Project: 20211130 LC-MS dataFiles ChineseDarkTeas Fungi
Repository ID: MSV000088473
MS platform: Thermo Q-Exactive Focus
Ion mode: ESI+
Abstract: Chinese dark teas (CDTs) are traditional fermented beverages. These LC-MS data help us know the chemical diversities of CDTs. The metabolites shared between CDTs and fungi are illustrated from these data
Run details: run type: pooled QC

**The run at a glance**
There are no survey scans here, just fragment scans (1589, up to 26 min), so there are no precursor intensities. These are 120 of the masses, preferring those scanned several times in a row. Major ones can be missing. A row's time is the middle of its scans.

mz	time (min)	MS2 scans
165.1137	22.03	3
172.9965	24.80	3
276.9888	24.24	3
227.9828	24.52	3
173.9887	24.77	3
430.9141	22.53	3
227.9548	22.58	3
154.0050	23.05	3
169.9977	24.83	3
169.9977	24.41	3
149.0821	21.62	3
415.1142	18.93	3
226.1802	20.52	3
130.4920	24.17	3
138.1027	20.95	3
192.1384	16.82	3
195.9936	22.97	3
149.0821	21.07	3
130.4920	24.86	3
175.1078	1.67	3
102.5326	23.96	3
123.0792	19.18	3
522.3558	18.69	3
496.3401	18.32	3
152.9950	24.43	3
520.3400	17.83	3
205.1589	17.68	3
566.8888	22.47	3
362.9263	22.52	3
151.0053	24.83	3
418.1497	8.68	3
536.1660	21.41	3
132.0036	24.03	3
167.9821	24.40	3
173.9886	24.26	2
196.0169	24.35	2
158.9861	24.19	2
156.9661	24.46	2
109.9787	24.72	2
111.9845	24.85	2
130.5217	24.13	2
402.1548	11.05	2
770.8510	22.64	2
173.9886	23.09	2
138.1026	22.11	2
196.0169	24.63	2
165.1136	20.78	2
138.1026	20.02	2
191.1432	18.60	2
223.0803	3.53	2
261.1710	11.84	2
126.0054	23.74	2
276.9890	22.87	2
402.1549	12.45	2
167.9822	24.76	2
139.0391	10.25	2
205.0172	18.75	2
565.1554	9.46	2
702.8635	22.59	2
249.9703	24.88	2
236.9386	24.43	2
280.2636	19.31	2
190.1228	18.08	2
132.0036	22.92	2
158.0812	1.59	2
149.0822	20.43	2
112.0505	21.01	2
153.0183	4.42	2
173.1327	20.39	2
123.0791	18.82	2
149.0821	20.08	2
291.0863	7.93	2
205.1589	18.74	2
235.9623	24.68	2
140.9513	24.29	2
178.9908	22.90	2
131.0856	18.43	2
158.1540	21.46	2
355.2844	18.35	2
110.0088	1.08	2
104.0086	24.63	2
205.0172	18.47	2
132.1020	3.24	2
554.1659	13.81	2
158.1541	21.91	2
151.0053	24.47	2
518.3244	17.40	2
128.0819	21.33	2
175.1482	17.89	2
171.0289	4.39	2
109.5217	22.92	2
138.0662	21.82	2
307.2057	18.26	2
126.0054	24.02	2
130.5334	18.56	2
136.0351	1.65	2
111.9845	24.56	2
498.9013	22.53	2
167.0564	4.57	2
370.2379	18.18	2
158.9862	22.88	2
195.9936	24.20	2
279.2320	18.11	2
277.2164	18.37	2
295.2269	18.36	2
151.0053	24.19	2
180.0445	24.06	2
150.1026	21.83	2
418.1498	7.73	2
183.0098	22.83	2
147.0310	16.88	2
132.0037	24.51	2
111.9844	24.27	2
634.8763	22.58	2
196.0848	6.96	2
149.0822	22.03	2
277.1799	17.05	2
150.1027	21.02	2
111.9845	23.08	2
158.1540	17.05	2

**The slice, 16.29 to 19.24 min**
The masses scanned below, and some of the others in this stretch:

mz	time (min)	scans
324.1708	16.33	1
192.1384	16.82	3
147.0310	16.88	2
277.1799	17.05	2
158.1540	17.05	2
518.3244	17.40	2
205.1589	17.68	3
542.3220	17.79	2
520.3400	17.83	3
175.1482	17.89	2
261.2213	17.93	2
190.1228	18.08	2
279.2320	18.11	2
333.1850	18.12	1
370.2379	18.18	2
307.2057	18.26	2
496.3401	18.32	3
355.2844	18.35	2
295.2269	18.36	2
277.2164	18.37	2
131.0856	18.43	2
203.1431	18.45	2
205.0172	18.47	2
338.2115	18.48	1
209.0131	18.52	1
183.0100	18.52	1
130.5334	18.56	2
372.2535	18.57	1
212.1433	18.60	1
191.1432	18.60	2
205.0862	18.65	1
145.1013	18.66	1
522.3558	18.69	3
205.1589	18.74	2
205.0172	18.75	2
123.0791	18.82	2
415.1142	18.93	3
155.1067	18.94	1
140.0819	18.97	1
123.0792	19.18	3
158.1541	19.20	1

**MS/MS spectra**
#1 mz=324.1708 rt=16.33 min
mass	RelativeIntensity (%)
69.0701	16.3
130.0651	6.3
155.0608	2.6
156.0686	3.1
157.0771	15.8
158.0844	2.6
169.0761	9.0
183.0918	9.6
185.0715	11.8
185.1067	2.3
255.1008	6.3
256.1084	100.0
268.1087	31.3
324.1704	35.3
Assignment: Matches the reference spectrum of neoechinulin A. Formula C19H21N3O2, ion [M+H]+, structure C=CC(C)(C)c1[nH]c2ccccc2c1C=C1NC(=O)C(C)NC1=O. The isomer C=CC(C)(C)c1[nH]c2ccccc2c1Cc1[nH]c(=O)c(C)nc1O fits about as well.
Fragment ions: 69.0701 C5H9+; 130.0651 C9H8N+; 157.0771 C10H9N2+; 169.0761 C11H9N2+; 183.0918 C12H11N2+; 185.0715 C11H9N2O+; 185.1067 C12H13N2+; 256.1084 C14H14N3O2+ (loss of C5H8); 268.1087 C15H14N3O2+ (loss of C4H8); 324.1704 C19H22N3O2+ precursor

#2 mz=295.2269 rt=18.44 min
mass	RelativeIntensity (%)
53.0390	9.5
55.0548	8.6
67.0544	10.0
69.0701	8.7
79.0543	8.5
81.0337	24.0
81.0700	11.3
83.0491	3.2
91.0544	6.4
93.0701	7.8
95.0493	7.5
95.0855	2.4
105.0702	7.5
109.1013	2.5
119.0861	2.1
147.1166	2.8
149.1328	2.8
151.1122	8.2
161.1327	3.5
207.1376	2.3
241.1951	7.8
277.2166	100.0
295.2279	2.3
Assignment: Tentatively the lipid FA 18:3;O (C18H30O3, [M+H]+). Confidence 0.53.
Fragment ions: 53.0390 C4H5+; 55.0548 C4H7+; 67.0544 C5H7+; 69.0701 C5H9+; 79.0543 C6H7+; 81.0337 C5H5O+; 81.0700 C6H9+; 91.0544 C7H7+; 93.0701 C7H9+; 95.0493 C6H7O+; 105.0702 C8H9+; 151.1122 C10H15O+; 241.1951 C18H25+ (loss of 3 H2O); 277.2166 C18H29O2+ (loss of H2O); 295.2279 C18H31O3+ precursor

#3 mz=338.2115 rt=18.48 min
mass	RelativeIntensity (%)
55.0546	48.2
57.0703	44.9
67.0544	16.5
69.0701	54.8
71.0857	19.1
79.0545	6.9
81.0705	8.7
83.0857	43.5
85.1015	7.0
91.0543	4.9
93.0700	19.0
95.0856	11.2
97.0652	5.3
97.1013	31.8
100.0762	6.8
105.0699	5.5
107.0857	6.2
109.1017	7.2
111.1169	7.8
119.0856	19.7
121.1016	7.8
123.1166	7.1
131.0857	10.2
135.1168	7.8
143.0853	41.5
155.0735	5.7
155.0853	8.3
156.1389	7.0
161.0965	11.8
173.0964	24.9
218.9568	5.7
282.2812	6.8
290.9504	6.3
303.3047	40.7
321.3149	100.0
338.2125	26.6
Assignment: Low-mass fragments fit 156.1389 C9H18NO+, 155.0853 C12H11+, 143.0853 C11H11+, 135.1168 C10H15+, 131.0857 C10H11+, 123.1166 C9H15+, 121.1016 C9H13+, 119.0856 C9H11+, 111.1169 C8H15+, 109.1017 C8H13+, 107.0857 C8H11+, 105.0699 C8H9+, 100.0762 C5H10NO+, 97.1013 C7H13+, 97.0652 C6H9O+, 95.0856 C7H11+, 93.0700 C7H9+, 85.1015 C6H13+, 83.0857 C6H11+, 79.0545 C6H7+, 71.0857 C5H11+, 69.0701 C5H9+, 67.0544 C5H7+, 57.0703 C4H9+, 55.0546 C4H7+.

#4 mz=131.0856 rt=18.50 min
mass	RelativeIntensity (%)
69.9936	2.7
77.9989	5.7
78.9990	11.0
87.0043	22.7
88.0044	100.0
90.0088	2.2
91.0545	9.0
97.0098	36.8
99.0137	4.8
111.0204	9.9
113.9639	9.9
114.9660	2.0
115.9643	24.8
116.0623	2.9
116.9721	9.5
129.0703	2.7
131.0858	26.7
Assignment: Best ion formula, uncertain: C10H11+. Much of the strong signal is not assigned to this ion.

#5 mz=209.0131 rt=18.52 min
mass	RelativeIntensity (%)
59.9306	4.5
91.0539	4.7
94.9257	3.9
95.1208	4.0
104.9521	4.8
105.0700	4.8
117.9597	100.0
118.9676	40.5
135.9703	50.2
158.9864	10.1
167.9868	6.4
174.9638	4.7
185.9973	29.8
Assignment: Reads as inorganic or metal-containing ion. Confidence 0.80.

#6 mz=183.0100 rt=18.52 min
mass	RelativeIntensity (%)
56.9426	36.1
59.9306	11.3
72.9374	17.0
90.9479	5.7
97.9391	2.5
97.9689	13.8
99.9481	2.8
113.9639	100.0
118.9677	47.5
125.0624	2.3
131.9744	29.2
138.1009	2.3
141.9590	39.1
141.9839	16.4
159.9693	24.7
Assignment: Reads as inorganic or metal-containing ion. Confidence 0.80.

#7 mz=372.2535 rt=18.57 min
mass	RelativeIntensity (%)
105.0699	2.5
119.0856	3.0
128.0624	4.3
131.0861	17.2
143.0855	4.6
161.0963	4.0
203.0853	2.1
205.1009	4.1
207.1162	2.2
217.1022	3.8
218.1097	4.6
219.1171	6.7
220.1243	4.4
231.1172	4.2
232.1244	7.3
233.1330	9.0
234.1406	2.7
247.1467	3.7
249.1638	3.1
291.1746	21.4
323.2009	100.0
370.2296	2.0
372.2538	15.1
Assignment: C23H34NO3+; most likely C23H30O3 as [M+NH4]+. No structure assigned. Confidence 0.77.
Fragment ions: 131.0861 C10H11+; 143.0855 C11H11+; 161.0963 C11H13O+; 291.1746 C21H23O+; 323.2009 C22H27O2+; 372.2538 C23H34NO3+ precursor

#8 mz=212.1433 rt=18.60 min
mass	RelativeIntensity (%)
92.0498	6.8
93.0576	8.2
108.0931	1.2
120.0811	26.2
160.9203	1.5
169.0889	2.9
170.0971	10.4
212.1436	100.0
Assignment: [M+H]+ of C15H17N; best candidate, uncertain: N-phenyl-4-propan-2-ylaniline, CC(C)c1ccc(Nc2ccccc2)cc1. Confidence 0.67.
Fragment ions: 92.0498 C6H6N+; 93.0576 C6H7N+•; 120.0811 C8H10N+ (loss of C7H8); 169.0889 C12H11N+•; 170.0971 C12H12N+ (loss of C3H6); 212.1436 C15H18N+ precursor
Possible structures for C15H17N [M+H]+ (probability): N-phenyl-4-propan-2-ylaniline, CC(C)c1ccc(Nc2ccccc2)cc1 0.67; not listed 0.33

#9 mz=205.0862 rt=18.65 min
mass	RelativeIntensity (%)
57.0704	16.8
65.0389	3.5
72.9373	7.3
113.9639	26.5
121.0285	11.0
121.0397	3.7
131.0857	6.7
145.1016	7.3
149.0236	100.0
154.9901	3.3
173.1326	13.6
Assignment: [M+H-H2O]+ of C12H14O4, probably Monobutyl phthalate, CCCCOC(=O)c1ccccc1C(=O)O. Confidence 0.71. Class: Benzene and substituted derivatives.
Fragment ions: 57.0704 C4H9+ (piece *CCCC); 121.0285 C7H5O2+ (piece *c1ccccc1C(=O)O); 131.0857 C10H11+ (loss of C2H2O3); 149.0236 C8H5O3+ (piece *C(=O)c1ccccc1C(=O)O)
Possible structures for C12H14O4 [M+H-H2O]+ (probability): Monobutyl phthalate, CCCCOC(=O)c1ccccc1C(=O)O 0.71; not listed 0.29

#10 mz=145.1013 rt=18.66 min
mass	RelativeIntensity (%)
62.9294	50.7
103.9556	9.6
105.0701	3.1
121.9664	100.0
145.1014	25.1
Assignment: The ion is C11H13+. May be an in-source fragment. Much of the strong signal is not assigned to this ion.

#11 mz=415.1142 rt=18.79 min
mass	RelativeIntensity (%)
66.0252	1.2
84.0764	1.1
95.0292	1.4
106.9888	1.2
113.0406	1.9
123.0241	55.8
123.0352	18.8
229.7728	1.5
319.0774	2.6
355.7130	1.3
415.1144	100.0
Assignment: C26H17F2O3+; most likely C26H16F2O3 as [M+H]+. No structure assigned. Confidence 0.81. Class: Benzene and substituted derivatives.
Fragment ions: 319.0774 C20H12FO3+ (loss of C6H5F); 415.1144 C26H17F2O3+ precursor
Possible structures for C26H16F2O3 [M+H]+ (probability): O=C(c1ccc(F)cc1)c1ccc(Oc2ccc(C(=O)c3ccc(F)cc3)cc2)cc1 0.49; O=C(c1ccc(Oc2ccc(C(=O)c3cccc(F)c3)cc2)cc1)c1cccc(F)c1 0.05; not listed 0.46

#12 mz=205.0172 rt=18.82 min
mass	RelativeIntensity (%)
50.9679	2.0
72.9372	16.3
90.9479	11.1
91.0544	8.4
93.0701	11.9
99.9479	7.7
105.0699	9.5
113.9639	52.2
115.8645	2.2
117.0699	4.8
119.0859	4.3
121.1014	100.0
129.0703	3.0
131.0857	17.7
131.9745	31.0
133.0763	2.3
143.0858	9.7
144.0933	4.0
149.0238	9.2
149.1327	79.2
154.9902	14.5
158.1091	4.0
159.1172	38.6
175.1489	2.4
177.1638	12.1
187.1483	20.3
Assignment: Reads as inorganic or metal-containing ion. This scan alone may not settle the call. Confidence 0.78.

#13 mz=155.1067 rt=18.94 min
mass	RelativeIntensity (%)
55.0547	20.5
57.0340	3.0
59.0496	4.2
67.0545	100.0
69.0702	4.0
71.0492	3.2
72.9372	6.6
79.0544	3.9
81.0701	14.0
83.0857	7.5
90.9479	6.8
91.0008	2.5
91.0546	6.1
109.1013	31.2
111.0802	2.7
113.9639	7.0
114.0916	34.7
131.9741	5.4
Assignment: C9H15O2+; most likely C9H14O2 as [M+H]+. No structure assigned. Confidence 0.83.
Fragment ions: 55.0547 C4H7+; 59.0496 C3H7O+ (loss of C6H8O); 67.0545 C5H7+ (loss of C4H8O2); 69.0702 C5H9+ (loss of C4H6O2); 81.0701 C6H9+ (loss of C3H6O2); 83.0857 C6H11+ (loss of C3H4O2); 91.0546 C7H7+; 109.1013 C8H13+ (loss of CH2O2)

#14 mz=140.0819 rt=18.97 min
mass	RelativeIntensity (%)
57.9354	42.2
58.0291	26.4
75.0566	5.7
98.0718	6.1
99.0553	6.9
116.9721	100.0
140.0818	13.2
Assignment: C6H10N3O+; most likely C6H9N3O as [M+H]+. No structure assigned. Much of the strong signal is not assigned to this ion.

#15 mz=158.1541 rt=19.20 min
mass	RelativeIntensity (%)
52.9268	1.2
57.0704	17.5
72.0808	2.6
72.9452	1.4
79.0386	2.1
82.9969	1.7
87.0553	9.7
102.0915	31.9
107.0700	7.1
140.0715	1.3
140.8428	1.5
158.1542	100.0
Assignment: C9H20NO+; most likely C9H19NO as [M+H]+. No structure assigned. This scan alone may not settle the call. Confidence 0.86.
Fragment ions: 57.0704 C4H9+; 72.0808 C4H10N+ (loss of C5H10O); 102.0915 C5H12NO+ (loss of C4H8); 158.1542 C9H20NO+ precursor
Possible structures for C9H19NO [M+H]+ (probability): N,N-dibutylformamide, CCCCN(C=O)CCCC 0.31; N-tert-butyl-2,2-dimethylpropanamide, CC(C)(C)NC(=O)C(C)(C)C 0.05; not listed 0.64

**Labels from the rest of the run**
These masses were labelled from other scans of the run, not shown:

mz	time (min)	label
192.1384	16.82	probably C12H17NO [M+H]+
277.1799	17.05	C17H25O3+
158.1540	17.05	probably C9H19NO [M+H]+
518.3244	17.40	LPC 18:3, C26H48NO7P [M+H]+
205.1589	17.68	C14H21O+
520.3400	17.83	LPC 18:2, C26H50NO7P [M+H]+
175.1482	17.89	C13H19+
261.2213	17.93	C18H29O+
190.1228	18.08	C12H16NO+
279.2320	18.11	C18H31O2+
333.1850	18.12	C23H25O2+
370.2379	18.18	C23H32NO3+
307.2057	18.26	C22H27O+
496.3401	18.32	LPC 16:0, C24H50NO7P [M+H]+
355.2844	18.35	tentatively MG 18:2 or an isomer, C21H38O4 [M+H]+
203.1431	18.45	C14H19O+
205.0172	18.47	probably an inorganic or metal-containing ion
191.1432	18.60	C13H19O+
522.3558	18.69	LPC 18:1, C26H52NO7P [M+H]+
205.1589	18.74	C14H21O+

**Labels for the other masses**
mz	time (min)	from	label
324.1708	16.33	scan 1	putatively neoechinulin A or an isomer, C19H21N3O2 [M+H]+
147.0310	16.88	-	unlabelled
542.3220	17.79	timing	probably [M+Na]+ of the molecule that gives 520.3400 (LPC 18:2)
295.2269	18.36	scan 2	tentatively FA 18:3;O, C18H30O3 [M+H]+
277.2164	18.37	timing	probably [M+H-H2O]+ of the molecule that gives 295.2269 (tentatively FA 18:3;O)
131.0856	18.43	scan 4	tentatively C10H11+ (the spectrum may be mixed)
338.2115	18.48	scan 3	unlabelled
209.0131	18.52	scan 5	probably an inorganic or metal-containing ion
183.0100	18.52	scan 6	probably an inorganic or metal-containing ion
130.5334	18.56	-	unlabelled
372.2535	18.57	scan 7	probably C23H30O3 [M+NH4]+
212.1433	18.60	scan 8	tentatively N-phenyl-4-propan-2-ylaniline, C15H17N [M+H]+, usually a lab contaminant
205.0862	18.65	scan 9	likely Monobutyl phthalate, C12H14O4 [M+H-H2O]+, usually a lab contaminant
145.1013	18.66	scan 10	probably C11H13+ (the spectrum may be mixed)
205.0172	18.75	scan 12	probably an inorganic or metal-containing ion
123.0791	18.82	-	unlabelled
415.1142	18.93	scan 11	probably C26H16F2O3 [M+H]+
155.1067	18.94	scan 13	probably C9H14O2 [M+H]+
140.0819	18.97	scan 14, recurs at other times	probably C6H9N3O [M+H]+ (the spectrum may be mixed) (perhaps background, or a peak's tail)
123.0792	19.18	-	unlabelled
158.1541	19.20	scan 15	probably C9H19NO [M+H]+

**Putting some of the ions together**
- At 17.83 min, 2 masses probably come from one molecule, LPC 18:2 (C26H50NO7P): 520.3400 [M+H]+ and 542.3220 [M+Na]+.
- At 18.36 min, 2 masses probably come from one molecule, tentatively FA 18:3;O (C18H30O3): 295.2269 [M+H]+ and 277.2164 [M+H-H2O]+.